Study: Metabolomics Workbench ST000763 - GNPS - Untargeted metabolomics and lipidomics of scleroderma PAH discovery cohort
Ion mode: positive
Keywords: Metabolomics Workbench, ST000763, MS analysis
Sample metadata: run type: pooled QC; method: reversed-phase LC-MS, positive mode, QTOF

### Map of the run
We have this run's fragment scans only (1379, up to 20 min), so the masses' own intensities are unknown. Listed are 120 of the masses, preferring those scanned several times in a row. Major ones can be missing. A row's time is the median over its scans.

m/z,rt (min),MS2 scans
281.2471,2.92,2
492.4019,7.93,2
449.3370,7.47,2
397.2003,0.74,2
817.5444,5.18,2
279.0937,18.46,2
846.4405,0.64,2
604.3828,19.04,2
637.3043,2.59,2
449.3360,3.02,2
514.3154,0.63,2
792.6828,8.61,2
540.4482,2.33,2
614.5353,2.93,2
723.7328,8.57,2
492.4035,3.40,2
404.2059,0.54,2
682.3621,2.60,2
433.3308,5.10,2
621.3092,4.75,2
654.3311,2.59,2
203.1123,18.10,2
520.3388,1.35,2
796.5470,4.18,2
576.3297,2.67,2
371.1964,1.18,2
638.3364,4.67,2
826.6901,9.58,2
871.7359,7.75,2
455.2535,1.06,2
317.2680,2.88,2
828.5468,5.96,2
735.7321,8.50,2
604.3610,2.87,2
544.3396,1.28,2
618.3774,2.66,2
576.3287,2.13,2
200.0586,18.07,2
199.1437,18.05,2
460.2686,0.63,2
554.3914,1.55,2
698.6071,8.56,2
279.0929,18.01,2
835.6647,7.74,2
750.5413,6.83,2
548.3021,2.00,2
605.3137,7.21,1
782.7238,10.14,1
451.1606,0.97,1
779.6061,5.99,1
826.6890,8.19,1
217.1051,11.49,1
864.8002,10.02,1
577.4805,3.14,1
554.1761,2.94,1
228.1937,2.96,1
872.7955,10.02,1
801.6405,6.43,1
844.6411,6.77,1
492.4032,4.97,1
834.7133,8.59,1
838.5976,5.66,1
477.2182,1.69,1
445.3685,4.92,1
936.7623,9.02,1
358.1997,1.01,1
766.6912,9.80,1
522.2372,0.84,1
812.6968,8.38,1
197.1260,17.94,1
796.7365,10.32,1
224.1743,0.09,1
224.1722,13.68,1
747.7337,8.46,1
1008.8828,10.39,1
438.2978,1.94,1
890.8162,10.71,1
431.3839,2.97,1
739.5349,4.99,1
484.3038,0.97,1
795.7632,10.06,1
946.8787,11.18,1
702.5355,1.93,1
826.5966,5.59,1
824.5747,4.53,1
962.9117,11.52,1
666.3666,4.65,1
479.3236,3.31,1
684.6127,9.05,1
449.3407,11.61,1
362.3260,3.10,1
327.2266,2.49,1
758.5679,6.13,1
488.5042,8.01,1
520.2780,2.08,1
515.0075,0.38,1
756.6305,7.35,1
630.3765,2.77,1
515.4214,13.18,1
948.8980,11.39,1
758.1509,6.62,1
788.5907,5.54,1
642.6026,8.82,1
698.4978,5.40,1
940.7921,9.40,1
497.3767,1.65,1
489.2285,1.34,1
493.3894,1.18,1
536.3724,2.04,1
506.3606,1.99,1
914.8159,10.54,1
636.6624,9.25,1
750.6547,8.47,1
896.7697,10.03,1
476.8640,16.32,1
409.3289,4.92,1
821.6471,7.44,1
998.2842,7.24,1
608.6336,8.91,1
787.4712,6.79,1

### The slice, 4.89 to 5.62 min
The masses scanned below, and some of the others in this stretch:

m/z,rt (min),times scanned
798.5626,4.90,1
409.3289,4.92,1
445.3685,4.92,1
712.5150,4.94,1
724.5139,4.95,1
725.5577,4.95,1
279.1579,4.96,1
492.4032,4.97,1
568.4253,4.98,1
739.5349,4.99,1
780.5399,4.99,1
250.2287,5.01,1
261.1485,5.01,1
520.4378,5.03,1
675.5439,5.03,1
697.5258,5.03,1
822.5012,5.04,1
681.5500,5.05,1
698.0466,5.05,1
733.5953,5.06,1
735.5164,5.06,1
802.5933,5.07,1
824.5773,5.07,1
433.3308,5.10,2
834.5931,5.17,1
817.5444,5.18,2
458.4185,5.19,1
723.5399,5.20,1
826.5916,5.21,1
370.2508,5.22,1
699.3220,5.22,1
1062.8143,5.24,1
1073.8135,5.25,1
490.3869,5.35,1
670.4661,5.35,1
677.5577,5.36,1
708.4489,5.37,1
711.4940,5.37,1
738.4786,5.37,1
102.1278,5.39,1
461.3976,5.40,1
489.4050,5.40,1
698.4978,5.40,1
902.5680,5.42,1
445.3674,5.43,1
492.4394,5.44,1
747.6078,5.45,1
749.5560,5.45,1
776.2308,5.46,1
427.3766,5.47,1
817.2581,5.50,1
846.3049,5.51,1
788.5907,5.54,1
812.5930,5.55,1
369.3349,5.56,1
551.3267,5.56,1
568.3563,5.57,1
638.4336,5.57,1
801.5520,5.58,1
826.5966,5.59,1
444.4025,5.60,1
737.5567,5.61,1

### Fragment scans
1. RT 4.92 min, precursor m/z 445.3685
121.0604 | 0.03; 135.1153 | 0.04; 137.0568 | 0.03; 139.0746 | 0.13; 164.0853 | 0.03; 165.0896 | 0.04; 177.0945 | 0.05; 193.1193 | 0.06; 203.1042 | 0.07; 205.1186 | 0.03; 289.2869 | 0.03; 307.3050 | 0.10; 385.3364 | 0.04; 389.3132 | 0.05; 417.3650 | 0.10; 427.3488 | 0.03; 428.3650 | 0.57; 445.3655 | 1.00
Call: Ion formula probably C29H49O3+. A better scan would help confirm this.
Assigned peaks:
- m/z 428.3650 C29H48O2+•
- m/z 445.3655 precursor

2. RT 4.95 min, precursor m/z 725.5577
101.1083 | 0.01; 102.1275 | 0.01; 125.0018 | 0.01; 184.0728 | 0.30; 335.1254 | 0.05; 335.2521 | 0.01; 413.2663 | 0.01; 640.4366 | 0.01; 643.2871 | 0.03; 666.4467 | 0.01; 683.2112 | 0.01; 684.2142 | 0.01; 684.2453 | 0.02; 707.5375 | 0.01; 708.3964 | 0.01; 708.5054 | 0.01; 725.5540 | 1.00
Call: Candidate ion formulas, none certain: C41H78N2O6P+, score 0.14. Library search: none.

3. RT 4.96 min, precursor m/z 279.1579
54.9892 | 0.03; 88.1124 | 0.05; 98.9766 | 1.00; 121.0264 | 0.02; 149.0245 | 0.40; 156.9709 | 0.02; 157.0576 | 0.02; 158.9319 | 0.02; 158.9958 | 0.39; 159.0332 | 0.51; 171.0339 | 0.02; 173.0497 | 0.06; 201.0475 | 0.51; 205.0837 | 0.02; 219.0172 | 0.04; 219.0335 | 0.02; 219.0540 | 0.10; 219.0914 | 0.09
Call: Likely calcium adduct ion: CaC10H27N2O4+.

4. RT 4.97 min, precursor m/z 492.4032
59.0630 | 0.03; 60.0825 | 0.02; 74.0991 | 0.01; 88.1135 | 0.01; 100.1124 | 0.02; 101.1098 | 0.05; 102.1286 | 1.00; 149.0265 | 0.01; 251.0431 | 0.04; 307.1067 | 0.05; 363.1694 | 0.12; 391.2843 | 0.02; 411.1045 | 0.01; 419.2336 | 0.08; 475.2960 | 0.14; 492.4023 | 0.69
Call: Small ions: 102.1286 C6H16N+. Candidate ion formulas, none certain: C30H54NO4+, score 0.11. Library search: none.

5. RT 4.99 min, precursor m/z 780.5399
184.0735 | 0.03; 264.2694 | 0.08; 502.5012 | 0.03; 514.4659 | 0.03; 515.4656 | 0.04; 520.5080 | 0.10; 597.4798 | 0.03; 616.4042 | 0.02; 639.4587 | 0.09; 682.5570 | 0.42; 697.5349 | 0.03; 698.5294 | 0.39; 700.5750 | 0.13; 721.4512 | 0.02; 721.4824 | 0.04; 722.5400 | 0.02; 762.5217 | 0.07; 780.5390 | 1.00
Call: Ion formula probably C40H79NO11P+.

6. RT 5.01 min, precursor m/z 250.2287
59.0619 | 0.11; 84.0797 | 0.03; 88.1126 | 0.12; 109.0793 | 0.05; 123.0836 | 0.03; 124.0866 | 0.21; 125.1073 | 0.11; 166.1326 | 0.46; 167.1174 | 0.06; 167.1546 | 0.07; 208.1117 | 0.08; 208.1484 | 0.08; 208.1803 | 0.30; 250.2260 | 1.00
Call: Small ions: 167.1546 C10H19N2+, 125.1073 C7H13N2+, 124.0866 C6H10N3+, 88.1126 C5H14N+. No formula scored well. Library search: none.

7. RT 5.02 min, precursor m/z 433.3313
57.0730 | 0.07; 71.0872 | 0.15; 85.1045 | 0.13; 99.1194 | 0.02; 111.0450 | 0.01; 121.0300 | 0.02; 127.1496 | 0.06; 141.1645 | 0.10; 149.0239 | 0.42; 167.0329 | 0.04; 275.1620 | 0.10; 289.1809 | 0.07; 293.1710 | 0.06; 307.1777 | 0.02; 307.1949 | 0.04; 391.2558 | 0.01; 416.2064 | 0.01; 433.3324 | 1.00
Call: Ion C27H45O4+, likely [M+H]+ of C27H44O4; structure open. Class: Benzene and substituted derivatives. A better scan would help confirm this.
Possible structures for C27H44O4 [M+H]+ (probability):
- 2-O-decyl 1-O-nonyl benzene-1,2-dicarboxylate, CCCCCCCCCCOC(=O)c1ccccc1C(=O)OCCCCCCCCC 11%
- not listed 89%
Assigned peaks:
- m/z 141.1645 C10H21+
- m/z 149.0239 C8H5O3+
- m/z 289.1809 C18H25O3+
- m/z 433.3324 precursor

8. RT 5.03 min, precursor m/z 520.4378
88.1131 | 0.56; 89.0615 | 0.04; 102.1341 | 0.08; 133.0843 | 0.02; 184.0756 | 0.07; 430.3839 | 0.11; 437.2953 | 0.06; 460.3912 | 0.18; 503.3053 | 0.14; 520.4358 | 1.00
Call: Small ions: 88.1131 C5H14N+. Candidate ion formulas, none certain: C32H58NO4+, score 0.24. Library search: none.

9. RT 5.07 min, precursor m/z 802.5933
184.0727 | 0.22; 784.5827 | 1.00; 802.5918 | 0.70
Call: Ion formula probably C44H85NO9P+. A better scan would help confirm this.
Assigned peaks:
- m/z 184.0727 C5H15NO4P+
- m/z 784.5827 C44H83NO8P+ (loss of H2O)
- m/z 802.5918 precursor

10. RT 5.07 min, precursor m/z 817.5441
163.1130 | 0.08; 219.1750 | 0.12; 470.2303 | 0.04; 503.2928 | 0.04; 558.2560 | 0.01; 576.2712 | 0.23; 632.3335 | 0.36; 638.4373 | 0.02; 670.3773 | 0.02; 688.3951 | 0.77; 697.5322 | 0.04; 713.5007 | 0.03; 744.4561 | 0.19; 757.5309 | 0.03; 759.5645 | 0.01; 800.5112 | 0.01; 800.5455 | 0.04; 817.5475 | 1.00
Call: Ion formula probably C48H73N4O7+. A better scan would help confirm this.
Assigned peaks:
- m/z 163.1130 C11H15O+
- m/z 219.1750 C15H23O+
- m/z 470.2303 C25H32N3O6+
- m/z 503.2928 C31H39N2O4+
- m/z 576.2712 C32H38N3O7+
- m/z 632.3335 C36H46N3O7+
- m/z 688.3951 C40H54N3O7+
- m/z 744.4561 C44H62N3O7+ (loss of C4H11N)
- m/z 817.5475 precursor

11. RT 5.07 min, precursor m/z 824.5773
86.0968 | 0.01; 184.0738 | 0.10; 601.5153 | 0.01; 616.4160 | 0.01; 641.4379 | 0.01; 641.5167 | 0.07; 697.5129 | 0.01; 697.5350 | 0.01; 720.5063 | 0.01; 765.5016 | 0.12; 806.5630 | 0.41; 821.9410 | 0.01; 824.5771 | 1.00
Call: Ion formula probably C44H84NNaO9P+. This ion alone may not settle the call.

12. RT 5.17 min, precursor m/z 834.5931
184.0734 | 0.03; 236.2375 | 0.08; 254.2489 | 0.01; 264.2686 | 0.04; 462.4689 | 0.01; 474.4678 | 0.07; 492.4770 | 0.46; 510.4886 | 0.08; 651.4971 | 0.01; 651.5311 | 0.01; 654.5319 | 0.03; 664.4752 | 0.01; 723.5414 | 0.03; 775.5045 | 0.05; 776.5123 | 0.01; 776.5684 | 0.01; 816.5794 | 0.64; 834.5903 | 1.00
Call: The ion is C44H84NO13+. Class: Sphingolipids.
Assigned peaks:
- m/z 236.2375 C16H30N+
- m/z 264.2686 C18H34N+
- m/z 474.4678 C32H60NO+
- m/z 492.4770 C32H62NO2+
- m/z 510.4886 C32H64NO3+
- m/z 723.5414 C42H75O9+
- m/z 834.5903 precursor

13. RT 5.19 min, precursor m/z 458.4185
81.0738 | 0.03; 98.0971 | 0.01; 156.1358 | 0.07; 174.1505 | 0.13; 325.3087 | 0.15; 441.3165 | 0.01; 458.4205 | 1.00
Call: Ion formula probably C27H56NO4+. A better scan would help confirm this.

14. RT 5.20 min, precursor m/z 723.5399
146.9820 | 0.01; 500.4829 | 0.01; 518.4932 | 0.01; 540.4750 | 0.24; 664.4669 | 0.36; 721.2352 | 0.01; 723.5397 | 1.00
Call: Tentatively the lipid SM 34:2;O2 (C39H77N2O6P, [M+Na]+).
Assigned peaks:
- m/z 540.4750 C34H63NNaO2+
- m/z 664.4669 C36H68NNaO6P+ (loss of C3H9N)
- m/z 723.5397 precursor

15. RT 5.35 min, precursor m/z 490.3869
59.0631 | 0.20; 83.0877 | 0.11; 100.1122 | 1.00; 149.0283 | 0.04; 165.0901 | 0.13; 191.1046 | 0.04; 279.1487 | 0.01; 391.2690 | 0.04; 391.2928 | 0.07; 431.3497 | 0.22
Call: Ion C30H52NO4+, likely [M+H]+ of C30H51NO4; structure open. A better scan would help confirm this.
Assigned peaks:
- m/z 100.1122 C6H14N+

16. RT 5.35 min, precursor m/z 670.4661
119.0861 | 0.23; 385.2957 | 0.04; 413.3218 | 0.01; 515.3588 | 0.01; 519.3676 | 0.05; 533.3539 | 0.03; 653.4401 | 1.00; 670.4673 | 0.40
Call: Ion C40H64NO7+, likely [M+NH4]+ of C40H60O7; structure open.
Assigned peaks:
- m/z 119.0861 C9H11+
- m/z 519.3676 C31H51O6+
- m/z 653.4401 C40H61O7+ (loss of NH3)
- m/z 670.4673 precursor

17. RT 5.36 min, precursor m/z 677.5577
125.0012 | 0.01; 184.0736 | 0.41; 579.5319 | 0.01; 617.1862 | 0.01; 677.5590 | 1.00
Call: Probably SM 32:0;O2, C37H77N2O6P, as [M+H]+.
Assigned peaks:
- m/z 184.0736 C5H15NO4P+
- m/z 677.5590 precursor

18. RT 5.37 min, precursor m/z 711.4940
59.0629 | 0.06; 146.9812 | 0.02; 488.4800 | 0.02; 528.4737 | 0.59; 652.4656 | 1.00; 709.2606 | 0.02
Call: Ion formula probably C42H67N2O7+. This ion alone may not settle the call.

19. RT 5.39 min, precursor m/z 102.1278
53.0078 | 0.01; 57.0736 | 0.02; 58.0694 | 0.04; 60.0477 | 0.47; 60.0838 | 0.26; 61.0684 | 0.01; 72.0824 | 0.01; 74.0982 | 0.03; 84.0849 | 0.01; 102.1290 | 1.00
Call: Ion formula probably C6H16N+.

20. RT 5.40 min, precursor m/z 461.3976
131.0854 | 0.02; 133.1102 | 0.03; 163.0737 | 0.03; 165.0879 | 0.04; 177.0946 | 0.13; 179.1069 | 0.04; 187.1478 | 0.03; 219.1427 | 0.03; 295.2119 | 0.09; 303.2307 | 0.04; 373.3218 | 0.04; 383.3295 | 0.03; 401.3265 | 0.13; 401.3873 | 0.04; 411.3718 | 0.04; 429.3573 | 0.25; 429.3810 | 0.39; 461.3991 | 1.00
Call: Ion formula probably C30H53O3+. A better scan would help confirm this.

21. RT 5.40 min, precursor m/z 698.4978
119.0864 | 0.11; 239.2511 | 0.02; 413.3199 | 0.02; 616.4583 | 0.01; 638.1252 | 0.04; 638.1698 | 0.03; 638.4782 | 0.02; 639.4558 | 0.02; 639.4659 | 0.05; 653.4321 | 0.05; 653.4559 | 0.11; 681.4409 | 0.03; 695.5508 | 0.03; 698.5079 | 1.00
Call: Precursor loses C2H4O2 to 638.4782. Small ions: 119.0864 C9H11+. No formula scored well. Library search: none.

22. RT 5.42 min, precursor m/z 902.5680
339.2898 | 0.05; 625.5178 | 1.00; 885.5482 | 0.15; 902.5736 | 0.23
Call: Ion C47H85NO13P+, likely [M+NH4]+ of C47H81O13P; structure open.
Assigned peaks:
- m/z 339.2898 C21H39O3+
- m/z 885.5482 C47H82O13P+ (loss of NH3)
- m/z 902.5736 precursor

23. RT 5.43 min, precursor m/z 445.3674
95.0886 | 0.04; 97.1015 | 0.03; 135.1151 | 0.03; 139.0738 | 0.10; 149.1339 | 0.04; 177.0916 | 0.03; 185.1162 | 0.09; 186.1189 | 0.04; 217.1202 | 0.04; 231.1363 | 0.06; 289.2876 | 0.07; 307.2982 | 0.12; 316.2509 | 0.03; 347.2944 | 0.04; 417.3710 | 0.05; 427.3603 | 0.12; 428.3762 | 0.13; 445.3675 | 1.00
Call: The ion is C29H49O3+. A better scan would help confirm this.

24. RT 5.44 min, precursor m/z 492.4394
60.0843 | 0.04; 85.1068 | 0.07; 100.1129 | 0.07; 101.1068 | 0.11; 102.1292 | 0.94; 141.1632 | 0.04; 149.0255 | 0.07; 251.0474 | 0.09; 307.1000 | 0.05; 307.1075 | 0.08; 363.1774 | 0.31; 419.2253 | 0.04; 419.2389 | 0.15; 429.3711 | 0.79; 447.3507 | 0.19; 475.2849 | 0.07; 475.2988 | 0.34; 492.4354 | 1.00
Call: Small ions: 101.1068 C5H13N2+, 100.1129 C6H14N+. No formula scored well. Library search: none.

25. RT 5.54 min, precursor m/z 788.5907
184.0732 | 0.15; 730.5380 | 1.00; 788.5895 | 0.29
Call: Ion formula probably C42H83N3O8P+.
Possible structures for C42H82N3O8P [M+H]+ (probability):
- CCCCCCCCCCCCCCCC(=O)OCC(COP(=O)([O-])OCC[N+](C)(C)C)OC(=O)CCCCCCCCCCCCC1(CCCC)N=N1 14%
- CCCCCCCCCCCCCCCCCC(=O)OCC(COP(=O)([O-])OCC[N+](C)(C)C)OC(=O)CCCCCCCCCCC1(CCCC)N=N1 5%
- CCCCCCCCCCCCCCCCCC(=O)OCC(COP(=O)([O-])OCC[N+](C)(C)C)OC(=O)CCCCC1(CCCCCCCCCC)N=N1 3%
- not listed 78%
Assigned peaks:
- m/z 730.5380 C40H77NO8P+ (loss of C2H6N2)
- m/z 788.5895 precursor

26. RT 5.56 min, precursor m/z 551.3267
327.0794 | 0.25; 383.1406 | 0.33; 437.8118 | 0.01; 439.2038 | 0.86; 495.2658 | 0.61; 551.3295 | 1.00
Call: [M+H]+ of C34H47O4P; best candidate, uncertain: bis(2,4-ditert-butylphenyl) phenyl phosphate, CC(C)(C)c1ccc(OP(=O)(Oc2ccccc2)Oc2ccc(C(C)(C)C)cc2C(C)(C)C)c(C(C)(C)C)c1.
Possible structures for C34H47O4P [M+H]+ (probability):
- bis(2,4-ditert-butylphenyl) phenyl phosphate, CC(C)(C)c1ccc(OP(=O)(Oc2ccccc2)Oc2ccc(C(C)(C)C)cc2C(C)(C)C)c(C(C)(C)C)c1 55%
- not listed 45%
Assigned peaks:
- m/z 327.0794 C18H16O4P+
- m/z 383.1406 C22H24O4P+
- m/z 439.2038 C26H32O4P+
- m/z 495.2658 C30H40O4P+ (loss of C4H8)
- m/z 551.3295 precursor

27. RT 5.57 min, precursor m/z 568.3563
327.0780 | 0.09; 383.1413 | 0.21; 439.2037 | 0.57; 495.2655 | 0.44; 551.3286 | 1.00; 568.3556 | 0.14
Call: Comes out with scan 26, and together they fit one molecule, C34H47O4P, as [M+H]+ there and [M+NH4]+ here. The ion is then C34H51NO4P+.
Possible structures for C34H47O4P [M+NH4]+ (probability):
- bis(2,4-ditert-butylphenyl) phenyl phosphate, CC(C)(C)c1ccc(OP(=O)(Oc2ccccc2)Oc2ccc(C(C)(C)C)cc2C(C)(C)C)c(C(C)(C)C)c1 22%
- CC(C)(C)c1ccc(OP(=O)(Oc2ccc(C(C)(C)C)cc2)Oc2ccc(C(C)(C)C)cc2C(C)(C)C)cc1 (in silico) 12%
- not listed 66%
Assigned peaks:
- m/z 327.0780 C18H16O4P+
- m/z 383.1413 C22H24O4P+
- m/z 439.2037 C26H32O4P+
- m/z 495.2655 C30H40O4P+ (loss of C4H11N)
- m/z 551.3286 C34H48O4P+ (loss of NH3)
- m/z 568.3556 precursor

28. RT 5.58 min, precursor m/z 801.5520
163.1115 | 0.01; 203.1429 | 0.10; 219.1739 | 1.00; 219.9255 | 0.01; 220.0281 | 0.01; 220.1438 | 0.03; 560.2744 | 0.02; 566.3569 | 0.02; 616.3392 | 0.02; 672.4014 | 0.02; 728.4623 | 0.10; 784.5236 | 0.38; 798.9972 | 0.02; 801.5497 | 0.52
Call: [M+NH4]+ of C48H69N3O6; best candidate, uncertain: Irganox 3114, CC(C)(C)c1cc(Cn2c(=O)n(Cc3cc(C(C)(C)C)c(O)c(C(C)(C)C)c3)c(=O)n(Cc3cc(C(C)(C)C)c(O)c(C(C)(C)C)c3)c2=O)cc(C(C)(C)C)c1O.
Possible structures for C48H69N3O6 [M+NH4]+ (probability):
- Irganox 3114, CC(C)(C)c1cc(Cn2c(=O)n(Cc3cc(C(C)(C)C)c(O)c(C(C)(C)C)c3)c(=O)n(Cc3cc(C(C)(C)C)c(O)c(C(C)(C)C)c3)c2=O)cc(C(C)(C)C)c1O 66%
- not listed 34%
Assigned peaks:
- m/z 203.1429 C14H19O+
- m/z 219.1739 C15H23O+
- m/z 728.4623 C44H62N3O6+ (loss of C4H11N)
- m/z 784.5236 C48H70N3O6+ (loss of NH3)
- m/z 801.5497 precursor

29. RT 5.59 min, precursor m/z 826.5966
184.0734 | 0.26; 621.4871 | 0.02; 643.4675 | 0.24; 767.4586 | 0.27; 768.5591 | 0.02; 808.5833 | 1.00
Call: Ion formula probably C47H83N2NaO6P+. The selected precursor is its M+1 isotope peak.

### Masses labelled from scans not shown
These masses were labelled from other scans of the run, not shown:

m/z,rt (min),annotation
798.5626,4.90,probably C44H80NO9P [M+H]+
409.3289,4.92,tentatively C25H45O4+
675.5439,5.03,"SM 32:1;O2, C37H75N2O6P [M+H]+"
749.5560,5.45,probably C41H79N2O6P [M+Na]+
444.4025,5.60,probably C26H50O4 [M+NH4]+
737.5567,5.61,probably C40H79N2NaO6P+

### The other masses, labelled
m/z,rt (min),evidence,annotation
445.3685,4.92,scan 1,tentatively C29H49O3+
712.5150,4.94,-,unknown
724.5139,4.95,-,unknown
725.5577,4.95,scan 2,unknown
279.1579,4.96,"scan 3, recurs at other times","probably a calcium adduct ion (perhaps background, or a peak's tail)"
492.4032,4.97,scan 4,unknown
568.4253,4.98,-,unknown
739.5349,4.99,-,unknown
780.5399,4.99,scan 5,tentatively C40H79NO11P+
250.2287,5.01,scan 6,unknown
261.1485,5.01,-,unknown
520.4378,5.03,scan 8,unknown
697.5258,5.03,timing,probably [M+Na]+ of the molecule that gives 675.5439 (SM 32:1;O2)
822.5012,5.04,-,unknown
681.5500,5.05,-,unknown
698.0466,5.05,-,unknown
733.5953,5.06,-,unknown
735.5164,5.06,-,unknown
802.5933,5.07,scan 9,tentatively C44H85NO9P+
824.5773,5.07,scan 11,tentatively C44H84NNaO9P+
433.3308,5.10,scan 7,probably C27H44O4 [M+H]+
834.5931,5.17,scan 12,C44H84NO13+
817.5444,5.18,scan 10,tentatively C48H73N4O7+
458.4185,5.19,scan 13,tentatively C27H56NO4+
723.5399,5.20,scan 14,"tentatively SM 34:2;O2, C39H77N2O6P [M+Na]+"
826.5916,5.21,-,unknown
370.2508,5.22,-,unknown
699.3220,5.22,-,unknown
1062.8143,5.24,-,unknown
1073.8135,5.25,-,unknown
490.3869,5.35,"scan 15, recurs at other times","probably C30H51NO4 [M+H]+ (perhaps background, or a peak's tail)"
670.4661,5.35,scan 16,probably C40H60O7 [M+NH4]+
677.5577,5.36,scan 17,"likely SM 32:0;O2, C37H77N2O6P [M+H]+"
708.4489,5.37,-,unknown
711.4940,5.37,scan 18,tentatively C42H67N2O7+
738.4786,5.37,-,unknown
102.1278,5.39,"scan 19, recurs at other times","tentatively C6H16N+ (perhaps background, or a peak's tail)"
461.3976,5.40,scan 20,tentatively C30H53O3+
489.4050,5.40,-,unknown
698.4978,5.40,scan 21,unknown
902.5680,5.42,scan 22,probably C47H81O13P [M+NH4]+
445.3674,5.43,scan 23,probably C29H49O3+
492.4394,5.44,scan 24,unknown
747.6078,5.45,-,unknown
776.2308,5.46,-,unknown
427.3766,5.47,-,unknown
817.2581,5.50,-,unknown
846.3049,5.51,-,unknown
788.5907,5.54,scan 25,tentatively C42H83N3O8P+
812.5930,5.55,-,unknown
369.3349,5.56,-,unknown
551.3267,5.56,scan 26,"tentatively bis(2,4-ditert-butylphenyl) phenyl phosphate, C34H47O4P [M+H]+, usually a lab contaminant"
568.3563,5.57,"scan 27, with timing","probably [M+NH4]+ of the molecule that gives 551.3267 (tentatively bis(2,4-ditert-butylphenyl) phenyl phosphate), usually a lab contaminant"
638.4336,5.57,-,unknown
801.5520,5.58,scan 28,"tentatively Irganox 3114, C48H69N3O6 [M+NH4]+, usually a lab contaminant"
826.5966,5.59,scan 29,perhaps an isotope peak of C47H83N2NaO6P+

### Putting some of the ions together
- At 5.03 min, 2 masses probably come from one molecule, SM 32:1;O2 (C37H75N2O6P): 675.5439 [M+H]+ and 697.5258 [M+Na]+.
- At 5.56 min, 2 masses probably come from one molecule, tentatively bis(2,4-ditert-butylphenyl) phenyl phosphate (C34H47O4P), usually a lab contaminant: 551.3267 [M+H]+ and 568.3563 [M+NH4]+.